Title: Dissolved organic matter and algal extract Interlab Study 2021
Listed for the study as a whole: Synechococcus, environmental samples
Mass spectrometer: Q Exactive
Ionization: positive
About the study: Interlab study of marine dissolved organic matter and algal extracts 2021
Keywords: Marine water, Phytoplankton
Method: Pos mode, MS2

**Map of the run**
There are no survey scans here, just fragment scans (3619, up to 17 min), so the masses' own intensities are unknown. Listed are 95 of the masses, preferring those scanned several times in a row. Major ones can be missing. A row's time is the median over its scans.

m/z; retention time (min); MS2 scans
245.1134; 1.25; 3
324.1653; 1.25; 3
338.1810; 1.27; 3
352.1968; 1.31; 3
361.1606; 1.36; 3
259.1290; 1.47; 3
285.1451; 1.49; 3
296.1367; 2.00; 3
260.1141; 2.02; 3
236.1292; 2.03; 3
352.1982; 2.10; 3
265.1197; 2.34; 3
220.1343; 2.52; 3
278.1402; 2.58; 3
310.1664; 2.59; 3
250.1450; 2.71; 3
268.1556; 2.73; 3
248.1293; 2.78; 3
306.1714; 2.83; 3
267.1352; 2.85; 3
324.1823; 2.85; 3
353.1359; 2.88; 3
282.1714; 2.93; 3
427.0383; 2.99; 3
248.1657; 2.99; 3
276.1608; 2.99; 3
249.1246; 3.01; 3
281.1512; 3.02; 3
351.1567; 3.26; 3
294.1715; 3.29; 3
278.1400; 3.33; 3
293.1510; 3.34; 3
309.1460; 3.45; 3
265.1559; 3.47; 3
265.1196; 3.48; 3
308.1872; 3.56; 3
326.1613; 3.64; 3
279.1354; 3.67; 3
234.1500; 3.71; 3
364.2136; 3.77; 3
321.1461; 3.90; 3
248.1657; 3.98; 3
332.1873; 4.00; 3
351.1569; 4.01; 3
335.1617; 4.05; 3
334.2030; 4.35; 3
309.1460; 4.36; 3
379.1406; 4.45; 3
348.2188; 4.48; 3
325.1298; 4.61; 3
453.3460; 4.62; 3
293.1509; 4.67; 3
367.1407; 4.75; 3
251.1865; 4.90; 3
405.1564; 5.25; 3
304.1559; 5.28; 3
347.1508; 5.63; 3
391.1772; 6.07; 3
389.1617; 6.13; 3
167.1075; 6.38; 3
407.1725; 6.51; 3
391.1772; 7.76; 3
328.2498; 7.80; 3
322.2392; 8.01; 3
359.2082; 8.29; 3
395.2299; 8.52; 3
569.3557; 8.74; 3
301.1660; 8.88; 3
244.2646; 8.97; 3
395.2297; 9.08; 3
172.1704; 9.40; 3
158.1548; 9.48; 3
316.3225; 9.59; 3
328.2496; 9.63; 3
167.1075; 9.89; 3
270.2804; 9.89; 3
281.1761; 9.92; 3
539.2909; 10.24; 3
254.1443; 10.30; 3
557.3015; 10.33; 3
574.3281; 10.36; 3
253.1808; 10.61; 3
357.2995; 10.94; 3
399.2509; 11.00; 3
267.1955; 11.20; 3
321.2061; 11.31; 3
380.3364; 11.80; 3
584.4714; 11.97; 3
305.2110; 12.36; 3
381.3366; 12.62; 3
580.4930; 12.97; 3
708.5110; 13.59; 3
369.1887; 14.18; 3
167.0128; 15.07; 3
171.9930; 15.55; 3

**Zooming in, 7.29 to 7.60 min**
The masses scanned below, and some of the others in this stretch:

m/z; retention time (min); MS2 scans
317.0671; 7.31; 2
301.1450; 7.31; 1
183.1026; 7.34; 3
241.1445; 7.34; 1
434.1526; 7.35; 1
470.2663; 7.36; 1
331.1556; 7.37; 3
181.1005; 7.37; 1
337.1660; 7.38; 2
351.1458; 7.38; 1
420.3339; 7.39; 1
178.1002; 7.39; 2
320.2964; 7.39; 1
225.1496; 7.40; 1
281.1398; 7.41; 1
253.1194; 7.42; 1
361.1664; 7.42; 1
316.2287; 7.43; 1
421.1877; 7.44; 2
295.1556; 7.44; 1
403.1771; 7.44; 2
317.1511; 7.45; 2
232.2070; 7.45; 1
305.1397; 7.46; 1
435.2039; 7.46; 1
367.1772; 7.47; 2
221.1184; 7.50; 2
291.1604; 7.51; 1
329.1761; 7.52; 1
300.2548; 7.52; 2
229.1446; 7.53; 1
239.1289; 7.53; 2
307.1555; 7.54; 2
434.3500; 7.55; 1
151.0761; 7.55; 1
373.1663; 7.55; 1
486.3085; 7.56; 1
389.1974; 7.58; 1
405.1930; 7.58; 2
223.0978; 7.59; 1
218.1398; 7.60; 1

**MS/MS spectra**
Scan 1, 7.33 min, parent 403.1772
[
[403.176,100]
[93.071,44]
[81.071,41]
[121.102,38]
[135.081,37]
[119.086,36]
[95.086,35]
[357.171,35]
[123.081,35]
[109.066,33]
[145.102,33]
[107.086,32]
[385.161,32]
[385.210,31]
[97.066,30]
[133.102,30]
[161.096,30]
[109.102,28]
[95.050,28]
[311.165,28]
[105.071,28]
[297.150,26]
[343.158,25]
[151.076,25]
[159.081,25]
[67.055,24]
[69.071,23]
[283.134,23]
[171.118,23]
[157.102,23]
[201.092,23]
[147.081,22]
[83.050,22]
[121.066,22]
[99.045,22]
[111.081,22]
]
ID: Ion formula C22H27O7+; adduct and structure open. Confidence 1.00.
Annotated peaks:
67.055 C5H7+
69.071 C5H9+
81.071 C6H9+
83.050 C5H7O+
93.071 C7H9+
95.050 C6H7O+
95.086 C7H11+
97.066 C6H9O+
99.045 C5H7O2+
105.071 C8H9+
107.086 C8H11+
109.066 C7H9O+
109.102 C8H13+
111.081 C7H11O+
119.086 C9H11+
121.066 C8H9O+
145.102 C11H13+
147.081 C10H11O+
151.076 C9H11O2+
157.102 C12H13+
159.081 C11H11O+
161.096 C11H13O+
171.118 C13H15+
201.092 C13H13O2+
283.134 C18H19O3+
297.150 C19H21O3+
311.165 C20H23O3+ (loss of C2H4O4)
357.171 C21H25O5+ (loss of CH2O2)
403.176 C22H27O7+ precursor

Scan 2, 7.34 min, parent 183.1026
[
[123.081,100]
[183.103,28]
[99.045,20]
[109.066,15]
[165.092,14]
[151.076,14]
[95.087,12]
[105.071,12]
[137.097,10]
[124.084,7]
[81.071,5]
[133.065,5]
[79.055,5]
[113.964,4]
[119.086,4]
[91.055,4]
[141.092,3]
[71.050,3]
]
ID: Ion formula C10H15O3+; adduct and structure open. Confidence 1.00.
Annotated peaks:
79.055 C6H7+
81.071 C6H9+
95.087 C7H11+ (loss of C3H4O3)
99.045 C5H7O2+ (loss of C5H8O)
105.071 C8H9+ (loss of C2H6O3)
109.066 C7H9O+ (loss of C3H6O2)
133.065 C9H9O+
137.097 C9H13O+ (loss of CH2O2)
151.076 C9H11O2+ (loss of CH4O)
165.092 C10H13O2+ (loss of H2O)
183.103 C10H15O3+ precursor

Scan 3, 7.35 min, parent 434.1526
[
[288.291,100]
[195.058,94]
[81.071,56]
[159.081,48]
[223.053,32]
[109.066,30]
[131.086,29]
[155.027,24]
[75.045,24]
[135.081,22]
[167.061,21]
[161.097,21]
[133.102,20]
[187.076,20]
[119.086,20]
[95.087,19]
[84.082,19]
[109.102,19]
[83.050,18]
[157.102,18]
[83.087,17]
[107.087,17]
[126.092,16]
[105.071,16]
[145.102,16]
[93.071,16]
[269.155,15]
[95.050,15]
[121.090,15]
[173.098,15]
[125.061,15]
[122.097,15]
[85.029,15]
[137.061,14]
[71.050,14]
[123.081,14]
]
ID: By mass alone: 157.102 C12H13+, 145.102 C11H13+, 131.086 C10H11+, 126.092 C7H12NO+, 125.061 C7H9O2+, 122.097 C8H12N+, 119.086 C9H11+, 109.102 C8H13+, 109.066 C7H9O+, 107.087 C8H11+, 105.071 C8H9+, 95.087 C7H11+, 95.050 C6H7O+, 93.071 C7H9+, 85.029 C4H5O2+, 84.082 C5H10N+, 83.087 C6H11+, 83.050 C5H7O+, 81.071 C6H9+, 75.045 C3H7O2+, 71.050 C4H7O+. Often a marker: 84.082 (lysine or pipecolate immonium); isomers are possible. Formula: undetermined. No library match.

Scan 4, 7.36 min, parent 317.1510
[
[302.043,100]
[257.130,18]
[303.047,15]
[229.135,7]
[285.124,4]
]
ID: Tentative composition C17H21N2O4+. This scan alone may not settle the call.

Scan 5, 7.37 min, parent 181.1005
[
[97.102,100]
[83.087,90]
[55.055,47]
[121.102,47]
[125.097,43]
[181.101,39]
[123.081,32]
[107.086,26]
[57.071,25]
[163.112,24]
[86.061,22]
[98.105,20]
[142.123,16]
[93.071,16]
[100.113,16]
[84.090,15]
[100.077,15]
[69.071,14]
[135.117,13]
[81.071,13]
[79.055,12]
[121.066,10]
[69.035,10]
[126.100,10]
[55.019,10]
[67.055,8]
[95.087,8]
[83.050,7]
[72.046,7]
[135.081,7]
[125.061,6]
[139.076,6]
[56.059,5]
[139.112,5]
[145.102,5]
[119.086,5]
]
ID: By mass alone: 107.086 C8H11+, 100.113 C6H14N+, 93.071 C7H9+, 81.071 C6H9+, 79.055 C6H7+, 67.055 C5H7+, 57.071 C4H9+, 55.055 C4H7+. Formula: undetermined. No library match.

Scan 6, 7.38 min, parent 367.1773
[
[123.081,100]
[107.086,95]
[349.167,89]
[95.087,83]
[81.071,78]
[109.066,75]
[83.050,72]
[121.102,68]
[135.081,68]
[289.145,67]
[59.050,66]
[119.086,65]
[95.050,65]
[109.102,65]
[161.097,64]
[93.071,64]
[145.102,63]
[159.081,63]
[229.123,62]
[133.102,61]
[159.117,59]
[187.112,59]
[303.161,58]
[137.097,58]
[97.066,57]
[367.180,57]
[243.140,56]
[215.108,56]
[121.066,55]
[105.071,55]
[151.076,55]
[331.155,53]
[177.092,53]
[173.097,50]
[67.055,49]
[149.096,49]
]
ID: Ion C19H27O7+, likely [M+H]+ of C19H26O7; structure open. Confidence 0.94.
Annotated peaks:
59.050 C3H7O+
67.055 C5H7+
81.071 C6H9+
83.050 C5H7O+
93.071 C7H9+
95.050 C6H7O+
95.087 C7H11+
97.066 C6H9O+
105.071 C8H9+
107.086 C8H11+
109.066 C7H9O+
109.102 C8H13+
119.086 C9H11+
121.066 C8H9O+
137.097 C9H13O+
145.102 C11H13+
149.096 C10H13O+
151.076 C9H11O2+
159.081 C11H11O+
159.117 C12H15+
161.097 C11H13O+
173.097 C12H13O+
177.092 C11H13O2+
187.112 C13H15O+
215.108 C14H15O2+
229.123 C15H17O2+
243.140 C16H19O2+
289.145 C17H21O4+ (loss of C2H6O3)
303.161 C18H23O4+ (loss of CH2O2 + H2O)
331.155 C19H23O5+ (loss of 2 H2O)
349.167 C19H25O6+ (loss of H2O)
367.180 C19H27O7+ precursor

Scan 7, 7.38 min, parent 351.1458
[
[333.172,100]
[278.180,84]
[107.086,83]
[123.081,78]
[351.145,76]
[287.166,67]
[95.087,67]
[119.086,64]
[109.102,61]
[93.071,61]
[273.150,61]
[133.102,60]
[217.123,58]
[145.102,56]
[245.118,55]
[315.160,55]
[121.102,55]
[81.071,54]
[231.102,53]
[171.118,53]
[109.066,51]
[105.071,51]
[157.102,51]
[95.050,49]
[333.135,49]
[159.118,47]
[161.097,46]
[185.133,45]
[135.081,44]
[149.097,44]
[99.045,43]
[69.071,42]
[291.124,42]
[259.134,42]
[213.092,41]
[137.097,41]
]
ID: Tentative composition C18H23O7+. Confidence 0.67.
Annotated peaks:
69.071 C5H9+
81.071 C6H9+
93.071 C7H9+
95.050 C6H7O+
95.087 C7H11+
99.045 C5H7O2+
105.071 C8H9+
107.086 C8H11+
109.066 C7H9O+
109.102 C8H13+
119.086 C9H11+
137.097 C9H13O+
145.102 C11H13+
149.097 C10H13O+
157.102 C12H13+
159.118 C12H15+
161.097 C11H13O+
171.118 C13H15+
185.133 C14H17+
213.092 C14H13O2+
217.123 C14H17O2+
231.102 C14H15O3+
245.118 C15H17O3+
259.134 C16H19O3+ (loss of C2H4O4)
273.150 C17H21O3+ (loss of CH2O4)
291.124 C16H19O5+ (loss of C2H4O2)
333.135 C18H21O6+ (loss of H2O)
351.145 C18H23O7+ precursor

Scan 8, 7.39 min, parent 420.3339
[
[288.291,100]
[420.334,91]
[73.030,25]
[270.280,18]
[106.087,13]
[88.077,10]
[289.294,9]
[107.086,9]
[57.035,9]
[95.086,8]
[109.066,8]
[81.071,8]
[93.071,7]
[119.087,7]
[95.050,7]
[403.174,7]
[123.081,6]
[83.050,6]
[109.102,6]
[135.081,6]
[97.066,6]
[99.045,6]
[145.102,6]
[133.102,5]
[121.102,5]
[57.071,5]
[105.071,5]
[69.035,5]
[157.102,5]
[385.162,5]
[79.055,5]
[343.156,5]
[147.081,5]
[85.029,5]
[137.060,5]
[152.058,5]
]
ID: Losses from the precursor: C5H8O4 to 288.291. Tentative formulas, best first: C22H46NO6+ 0.70. Under C22H46NO6+: peaks explained: 288.291 C17H38NO2+, 270.280 C17H36NO+, 157.102 C12H13+, 147.081 C10H11O+, 145.102 C11H13+, 137.060 C8H9O2+, 119.087 C9H11+, 109.102 C8H13+, 109.066 C7H9O+, 107.086 C8H11+, 105.071 C8H9+, 99.045 C5H7O2+, 97.066 C6H9O+, 95.086 C7H11+, 95.050 C6H7O+, 93.071 C7H9+, 85.029 C4H5O2+, 83.050 C5H7O+, 81.071 C6H9+, 79.055 C6H7+, 73.030 C3H5O2+, 69.035 C4H5O+, 57.071 C4H9+, 57.035 C3H5O+. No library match.

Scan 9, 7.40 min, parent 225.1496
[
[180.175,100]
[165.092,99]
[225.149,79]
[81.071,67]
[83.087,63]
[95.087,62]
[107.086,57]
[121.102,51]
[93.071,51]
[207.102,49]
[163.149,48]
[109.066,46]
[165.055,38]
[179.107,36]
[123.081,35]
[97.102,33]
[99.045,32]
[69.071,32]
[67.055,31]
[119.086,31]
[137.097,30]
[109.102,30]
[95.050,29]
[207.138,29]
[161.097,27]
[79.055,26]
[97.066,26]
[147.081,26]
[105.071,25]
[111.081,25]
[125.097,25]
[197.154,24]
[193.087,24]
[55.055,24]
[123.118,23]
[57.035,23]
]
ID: Ion C13H21O3+, likely [M+H]+ of C13H20O3; structure open. Confidence 0.84.
Annotated peaks:
55.055 C4H7+
57.035 C3H5O+
67.055 C5H7+
69.071 C5H9+
79.055 C6H7+
81.071 C6H9+
83.087 C6H11+
93.071 C7H9+
95.050 C6H7O+
95.087 C7H11+
97.066 C6H9O+
97.102 C7H13+
99.045 C5H7O2+
105.071 C8H9+
107.086 C8H11+
109.066 C7H9O+
109.102 C8H13+
111.081 C7H11O+
119.086 C9H11+
123.118 C9H15+
125.097 C8H13O+
137.097 C9H13O+ (loss of C4H8O2)
147.081 C10H11O+
161.097 C11H13O+
163.149 C12H19+ (loss of CH2O3)
165.092 C10H13O2+ (loss of C3H8O)
179.107 C11H15O2+ (loss of C2H6O)
197.154 C12H21O2+ (loss of CO)
207.138 C13H19O2+ (loss of H2O)
225.149 C13H21O3+ precursor

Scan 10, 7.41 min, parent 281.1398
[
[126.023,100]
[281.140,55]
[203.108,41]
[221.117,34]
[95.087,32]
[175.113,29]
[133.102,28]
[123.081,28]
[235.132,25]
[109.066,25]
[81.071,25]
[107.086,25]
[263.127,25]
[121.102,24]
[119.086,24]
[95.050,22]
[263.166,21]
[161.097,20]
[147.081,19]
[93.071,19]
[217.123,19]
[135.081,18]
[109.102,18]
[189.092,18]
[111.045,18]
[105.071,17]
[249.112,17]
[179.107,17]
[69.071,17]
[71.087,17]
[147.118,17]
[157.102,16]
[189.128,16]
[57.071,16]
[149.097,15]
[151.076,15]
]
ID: Ion formula C15H21O5+; adduct and structure open. Confidence 1.00.
Annotated peaks:
57.071 C4H9+
69.071 C5H9+
71.087 C5H11+
81.071 C6H9+
93.071 C7H9+
95.050 C6H7O+
95.087 C7H11+
105.071 C8H9+
107.086 C8H11+
109.066 C7H9O+
109.102 C8H13+
111.045 C6H7O2+
119.086 C9H11+
147.081 C10H11O+
147.118 C11H15+
149.097 C10H13O+
151.076 C9H11O2+
157.102 C12H13+
161.097 C11H13O+
175.113 C12H15O+
179.107 C11H15O2+
189.092 C12H13O2+ (loss of C3H8O3)
189.128 C13H17O+ (loss of C2H4O4)
203.108 C13H15O2+ (loss of C2H6O3)
217.123 C14H17O2+ (loss of CH2O2 + H2O)
249.112 C14H17O4+ (loss of CH4O)
281.140 C15H21O5+ precursor

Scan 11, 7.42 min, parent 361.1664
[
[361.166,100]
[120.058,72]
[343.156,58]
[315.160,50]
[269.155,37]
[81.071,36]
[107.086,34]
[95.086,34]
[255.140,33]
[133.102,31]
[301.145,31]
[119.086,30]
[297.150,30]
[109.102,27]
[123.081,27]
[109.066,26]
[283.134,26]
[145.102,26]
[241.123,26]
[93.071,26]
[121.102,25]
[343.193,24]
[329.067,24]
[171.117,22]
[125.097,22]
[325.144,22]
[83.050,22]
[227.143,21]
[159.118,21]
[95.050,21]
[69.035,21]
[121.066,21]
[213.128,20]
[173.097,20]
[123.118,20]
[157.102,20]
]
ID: Ion C20H25O6+, likely [M+H]+ of C20H24O6; structure open. Confidence 0.86.
Annotated peaks:
69.035 C4H5O+
81.071 C6H9+
83.050 C5H7O+
93.071 C7H9+
95.050 C6H7O+
95.086 C7H11+
107.086 C8H11+
109.066 C7H9O+
109.102 C8H13+
119.086 C9H11+
120.058 C8H8O+•
121.066 C8H9O+
123.118 C9H15+
125.097 C8H13O+
145.102 C11H13+
157.102 C12H13+
159.118 C12H15+
171.117 C13H15+
173.097 C12H13O+
213.128 C15H17O+
227.143 C16H19O+
241.123 C16H17O2+
255.140 C17H19O2+
269.155 C18H21O2+ (loss of C2H4O4)
283.134 C18H19O3+ (loss of C2H6O3)
297.150 C19H21O3+ (loss of CH2O2 + H2O)
301.145 C18H21O4+ (loss of C2H4O2)
315.160 C19H23O4+ (loss of CH2O2)
325.144 C20H21O4+ (loss of 2 H2O)
343.156 C20H23O5+ (loss of H2O)
361.166 C20H25O6+ precursor

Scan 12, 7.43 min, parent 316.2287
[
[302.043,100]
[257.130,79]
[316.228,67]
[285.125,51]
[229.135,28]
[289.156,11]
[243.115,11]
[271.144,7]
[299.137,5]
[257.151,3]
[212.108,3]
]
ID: Tentative composition C20H30NO2+. Some main peaks are unassigned, so the spectrum may be mixed.

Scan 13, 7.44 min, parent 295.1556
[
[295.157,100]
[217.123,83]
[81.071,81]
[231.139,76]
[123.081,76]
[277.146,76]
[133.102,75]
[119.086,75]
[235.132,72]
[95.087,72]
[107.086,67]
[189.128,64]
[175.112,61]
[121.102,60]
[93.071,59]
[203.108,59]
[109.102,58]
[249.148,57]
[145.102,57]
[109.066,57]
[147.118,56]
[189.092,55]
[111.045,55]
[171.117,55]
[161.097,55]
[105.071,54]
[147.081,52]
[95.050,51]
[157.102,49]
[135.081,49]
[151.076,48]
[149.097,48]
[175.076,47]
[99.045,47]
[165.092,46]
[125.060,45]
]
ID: Ion C16H23O5+, likely [M+H]+ of C16H22O5; structure open. Confidence 0.94.
Annotated peaks:
81.071 C6H9+
93.071 C7H9+
95.050 C6H7O+
95.087 C7H11+
99.045 C5H7O2+
105.071 C8H9+
107.086 C8H11+
109.066 C7H9O+
109.102 C8H13+
111.045 C6H7O2+
119.086 C9H11+
125.060 C7H9O2+
145.102 C11H13+
147.081 C10H11O+
147.118 C11H15+
149.097 C10H13O+
151.076 C9H11O2+
157.102 C12H13+
161.097 C11H13O+
165.092 C10H13O2+
171.117 C13H15+
175.076 C11H11O2+
175.112 C12H15O+
189.092 C12H13O2+
189.128 C13H17O+
203.108 C13H15O2+ (loss of C3H8O3)
217.123 C14H17O2+ (loss of C2H6O3)
231.139 C15H19O2+ (loss of CH2O2 + H2O)
277.146 C16H21O4+ (loss of H2O)
295.157 C16H23O5+ precursor

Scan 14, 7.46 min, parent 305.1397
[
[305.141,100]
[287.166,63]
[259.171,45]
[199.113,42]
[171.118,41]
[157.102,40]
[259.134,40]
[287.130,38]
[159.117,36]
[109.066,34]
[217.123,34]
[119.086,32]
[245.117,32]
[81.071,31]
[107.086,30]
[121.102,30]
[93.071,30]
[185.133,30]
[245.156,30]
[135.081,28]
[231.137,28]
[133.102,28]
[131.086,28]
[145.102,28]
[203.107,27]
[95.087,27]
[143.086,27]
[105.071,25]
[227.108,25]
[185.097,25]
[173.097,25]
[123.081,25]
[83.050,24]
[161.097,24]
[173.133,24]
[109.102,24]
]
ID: Ion formula C17H21O5+; adduct and structure open. Confidence 0.99.
Annotated peaks:
81.071 C6H9+
83.050 C5H7O+
93.071 C7H9+
95.087 C7H11+
105.071 C8H9+
107.086 C8H11+
109.066 C7H9O+
109.102 C8H13+
119.086 C9H11+
131.086 C10H11+
143.086 C11H11+
145.102 C11H13+
157.102 C12H13+
159.117 C12H15+
161.097 C11H13O+
171.118 C13H15+
173.097 C12H13O+
173.133 C13H17+
185.097 C13H13O+
185.133 C14H17+
199.113 C14H15O+
203.107 C13H15O2+
217.123 C14H17O2+ (loss of C3H4O3)
227.108 C15H15O2+ (loss of C2H6O3)
259.134 C16H19O3+ (loss of CH2O2)
287.130 C17H19O4+ (loss of H2O)
305.141 C17H21O5+ precursor

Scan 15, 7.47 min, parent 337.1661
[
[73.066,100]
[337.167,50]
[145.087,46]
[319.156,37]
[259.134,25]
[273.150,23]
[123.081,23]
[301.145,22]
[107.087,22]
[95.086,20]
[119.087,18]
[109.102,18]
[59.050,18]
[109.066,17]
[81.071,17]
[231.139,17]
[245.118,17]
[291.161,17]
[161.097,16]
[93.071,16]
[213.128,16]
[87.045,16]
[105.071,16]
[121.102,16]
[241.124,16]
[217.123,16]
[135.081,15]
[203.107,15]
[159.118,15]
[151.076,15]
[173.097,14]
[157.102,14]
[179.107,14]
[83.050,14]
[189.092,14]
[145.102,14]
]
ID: Ion C18H25O6+, likely [M+H]+ of C18H24O6; structure open. Confidence 0.85.
Annotated peaks:
59.050 C3H7O+
73.066 C4H9O+
81.071 C6H9+
83.050 C5H7O+
87.045 C4H7O2+
93.071 C7H9+
95.086 C7H11+
105.071 C8H9+
107.087 C8H11+
109.066 C7H9O+
109.102 C8H13+
119.087 C9H11+
145.087 C7H13O3+
145.102 C11H13+
151.076 C9H11O2+
157.102 C12H13+
159.118 C12H15+
161.097 C11H13O+
173.097 C12H13O+
179.107 C11H15O2+
189.092 C12H13O2+
203.107 C13H15O2+
213.128 C15H17O+
217.123 C14H17O2+
231.139 C15H19O2+
241.124 C16H17O2+
245.118 C15H17O3+ (loss of C3H8O3)
259.134 C16H19O3+ (loss of C2H6O3)
273.150 C17H21O3+ (loss of CH2O2 + H2O)
291.161 C17H23O4+ (loss of CH2O2)
301.145 C18H21O4+ (loss of 2 H2O)
319.156 C18H23O5+ (loss of H2O)
337.167 C18H25O6+ precursor

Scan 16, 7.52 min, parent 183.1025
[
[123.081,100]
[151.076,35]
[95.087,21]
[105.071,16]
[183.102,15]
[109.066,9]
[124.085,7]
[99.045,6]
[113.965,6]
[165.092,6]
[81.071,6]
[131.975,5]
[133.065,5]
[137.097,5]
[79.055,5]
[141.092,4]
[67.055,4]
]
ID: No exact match. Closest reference: Cantharidin, CC12C(=O)OC(=O)C1(C)C1CCC2O1 ([M+H]+ 197.0808), shifted by -13.9793 (+H2 -O). So [M+H]+ of C10H14O3. The scaffold is a hypothesis.
Annotated peaks:
67.055 C5H7+
79.055 C6H7+
81.071 C6H9+
95.087 C7H11+ (loss of C3H4O3)
105.071 C8H9+ (loss of C2H6O3)
109.066 C7H9O+ (loss of C3H6O2)
133.065 C9H9O+
137.097 C9H13O+ (loss of CH2O2)
141.092 C8H13O2+ (loss of C2H2O)
151.076 C9H11O2+ (loss of CH4O)
165.092 C10H13O2+ (loss of H2O)
183.102 C10H15O3+ precursor

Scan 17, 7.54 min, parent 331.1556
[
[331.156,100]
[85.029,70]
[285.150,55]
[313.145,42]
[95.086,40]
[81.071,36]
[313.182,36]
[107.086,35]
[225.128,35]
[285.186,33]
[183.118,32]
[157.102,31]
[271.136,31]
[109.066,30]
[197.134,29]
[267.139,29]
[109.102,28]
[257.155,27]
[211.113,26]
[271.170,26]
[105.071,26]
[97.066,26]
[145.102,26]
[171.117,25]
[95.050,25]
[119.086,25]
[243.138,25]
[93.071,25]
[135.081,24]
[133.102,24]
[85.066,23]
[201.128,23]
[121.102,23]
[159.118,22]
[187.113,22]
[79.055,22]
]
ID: Ion formula C19H23O5+; adduct and structure open. Confidence 1.00.
Annotated peaks:
79.055 C6H7+
81.071 C6H9+
85.029 C4H5O2+
85.066 C5H9O+
93.071 C7H9+
95.050 C6H7O+
95.086 C7H11+
97.066 C6H9O+
105.071 C8H9+
107.086 C8H11+
109.066 C7H9O+
109.102 C8H13+
119.086 C9H11+
145.102 C11H13+
157.102 C12H13+
159.118 C12H15+
171.117 C13H15+
183.118 C14H15+
187.113 C13H15O+
197.134 C15H17+
201.128 C14H17O+
211.113 C15H15O+
225.128 C16H17O+
243.138 C16H19O2+ (loss of C3H4O3)
257.155 C17H21O2+ (loss of C2H2O3)
267.139 C18H19O2+ (loss of CH2O2 + H2O)
271.136 C17H19O3+ (loss of C2H4O2)
285.150 C18H21O3+ (loss of CH2O2)
313.145 C19H21O4+ (loss of H2O)
331.156 C19H23O5+ precursor

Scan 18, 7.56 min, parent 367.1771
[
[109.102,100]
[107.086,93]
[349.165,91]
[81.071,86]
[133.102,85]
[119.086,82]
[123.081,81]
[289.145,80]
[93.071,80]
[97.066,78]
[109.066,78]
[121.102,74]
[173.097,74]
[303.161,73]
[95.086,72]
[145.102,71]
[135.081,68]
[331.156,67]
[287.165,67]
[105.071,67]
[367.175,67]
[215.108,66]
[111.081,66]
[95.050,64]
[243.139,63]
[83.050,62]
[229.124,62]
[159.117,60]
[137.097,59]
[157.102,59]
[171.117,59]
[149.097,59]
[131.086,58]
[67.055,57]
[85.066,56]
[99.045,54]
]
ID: Ion formula C19H27O7+; adduct and structure open. Confidence 1.00.
Annotated peaks:
67.055 C5H7+
81.071 C6H9+
83.050 C5H7O+
85.066 C5H9O+
93.071 C7H9+
95.050 C6H7O+
95.086 C7H11+
97.066 C6H9O+
99.045 C5H7O2+
105.071 C8H9+
107.086 C8H11+
109.066 C7H9O+
109.102 C8H13+
111.081 C7H11O+
119.086 C9H11+
131.086 C10H11+
137.097 C9H13O+
145.102 C11H13+
149.097 C10H13O+
157.102 C12H13+
159.117 C12H15+
171.117 C13H15+
173.097 C12H13O+
215.108 C14H15O2+
229.124 C15H17O2+
243.139 C16H19O2+
287.165 C18H23O3+ (loss of CH4O4)
289.145 C17H21O4+ (loss of C2H6O3)
303.161 C18H23O4+ (loss of CH2O2 + H2O)
331.156 C19H23O5+ (loss of 2 H2O)
349.165 C19H25O6+ (loss of H2O)
367.175 C19H27O7+ precursor

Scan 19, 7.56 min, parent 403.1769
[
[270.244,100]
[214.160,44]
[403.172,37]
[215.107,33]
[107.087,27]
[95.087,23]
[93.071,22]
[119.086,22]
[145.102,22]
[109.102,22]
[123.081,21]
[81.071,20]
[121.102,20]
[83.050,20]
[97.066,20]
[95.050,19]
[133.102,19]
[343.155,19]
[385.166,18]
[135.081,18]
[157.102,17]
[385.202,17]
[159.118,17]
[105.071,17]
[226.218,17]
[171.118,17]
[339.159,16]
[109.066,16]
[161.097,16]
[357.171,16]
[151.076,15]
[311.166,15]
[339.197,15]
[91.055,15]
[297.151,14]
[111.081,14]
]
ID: Ion C22H27O7+, likely [M+H]+ of C22H26O7; structure open. Confidence 0.80.
Annotated peaks:
81.071 C6H9+
83.050 C5H7O+
91.055 C7H7+
93.071 C7H9+
95.050 C6H7O+
95.087 C7H11+
97.066 C6H9O+
105.071 C8H9+
107.087 C8H11+
109.066 C7H9O+
109.102 C8H13+
111.081 C7H11O+
119.086 C9H11+
145.102 C11H13+
151.076 C9H11O2+
157.102 C12H13+
159.118 C12H15+
161.097 C11H13O+
171.118 C13H15+
215.107 C14H15O2+
297.151 C19H21O3+
311.166 C20H23O3+ (loss of C2H4O4)
343.155 C20H23O5+ (loss of C2H4O2)
357.171 C21H25O5+ (loss of CH2O2)
385.166 C22H25O6+ (loss of H2O)

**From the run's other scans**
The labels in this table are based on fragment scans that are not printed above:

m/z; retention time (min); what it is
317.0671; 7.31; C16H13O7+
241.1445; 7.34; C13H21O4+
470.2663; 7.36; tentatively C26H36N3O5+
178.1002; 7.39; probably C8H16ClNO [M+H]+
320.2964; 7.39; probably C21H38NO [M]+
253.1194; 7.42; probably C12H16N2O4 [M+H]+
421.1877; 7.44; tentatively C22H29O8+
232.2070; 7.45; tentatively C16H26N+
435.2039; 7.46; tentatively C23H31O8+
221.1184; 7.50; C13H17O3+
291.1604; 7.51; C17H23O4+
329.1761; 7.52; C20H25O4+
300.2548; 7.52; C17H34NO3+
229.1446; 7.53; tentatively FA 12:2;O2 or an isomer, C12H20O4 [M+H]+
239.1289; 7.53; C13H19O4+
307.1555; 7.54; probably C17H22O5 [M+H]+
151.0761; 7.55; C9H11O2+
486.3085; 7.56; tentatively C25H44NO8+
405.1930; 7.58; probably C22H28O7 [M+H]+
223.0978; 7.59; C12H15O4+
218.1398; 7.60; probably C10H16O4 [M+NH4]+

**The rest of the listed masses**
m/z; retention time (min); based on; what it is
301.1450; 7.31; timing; probably [M+H-2H2O]+ of the molecule that gives 337.1660 (C18H24O6)
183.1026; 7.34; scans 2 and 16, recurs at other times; probably C10H14O3 [M+H]+ (perhaps background, or a peak's tail)
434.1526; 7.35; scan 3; not assigned
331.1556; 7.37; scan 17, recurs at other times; C19H23O5+ (perhaps background, or a peak's tail)
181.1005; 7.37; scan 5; not assigned
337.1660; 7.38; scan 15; probably C18H24O6 [M+H]+
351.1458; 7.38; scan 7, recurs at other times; tentatively C18H23O7+ (perhaps background, or a peak's tail)
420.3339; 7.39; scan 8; not assigned
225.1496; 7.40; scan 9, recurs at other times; probably C13H20O3 [M+H]+ (perhaps background, or a peak's tail)
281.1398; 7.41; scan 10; C15H21O5+
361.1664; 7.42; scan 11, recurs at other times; probably C20H24O6 [M+H]+ (perhaps background, or a peak's tail)
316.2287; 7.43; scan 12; tentatively C20H30NO2+ (the spectrum may be mixed)
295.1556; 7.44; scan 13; probably C16H22O5 [M+H]+
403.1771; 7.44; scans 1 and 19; probably C22H26O7 [M+H]+
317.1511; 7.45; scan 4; tentatively C17H21N2O4+
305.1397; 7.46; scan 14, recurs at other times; C17H21O5+ (perhaps background, or a peak's tail)
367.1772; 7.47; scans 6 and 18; probably C19H26O7 [M+H]+
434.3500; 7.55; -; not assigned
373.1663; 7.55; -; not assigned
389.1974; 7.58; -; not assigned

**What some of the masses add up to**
- At 7.38 min, 2 masses probably come from one molecule, C18H24O6: 337.1660 [M+H]+ and 301.1450 [M+H-2H2O]+.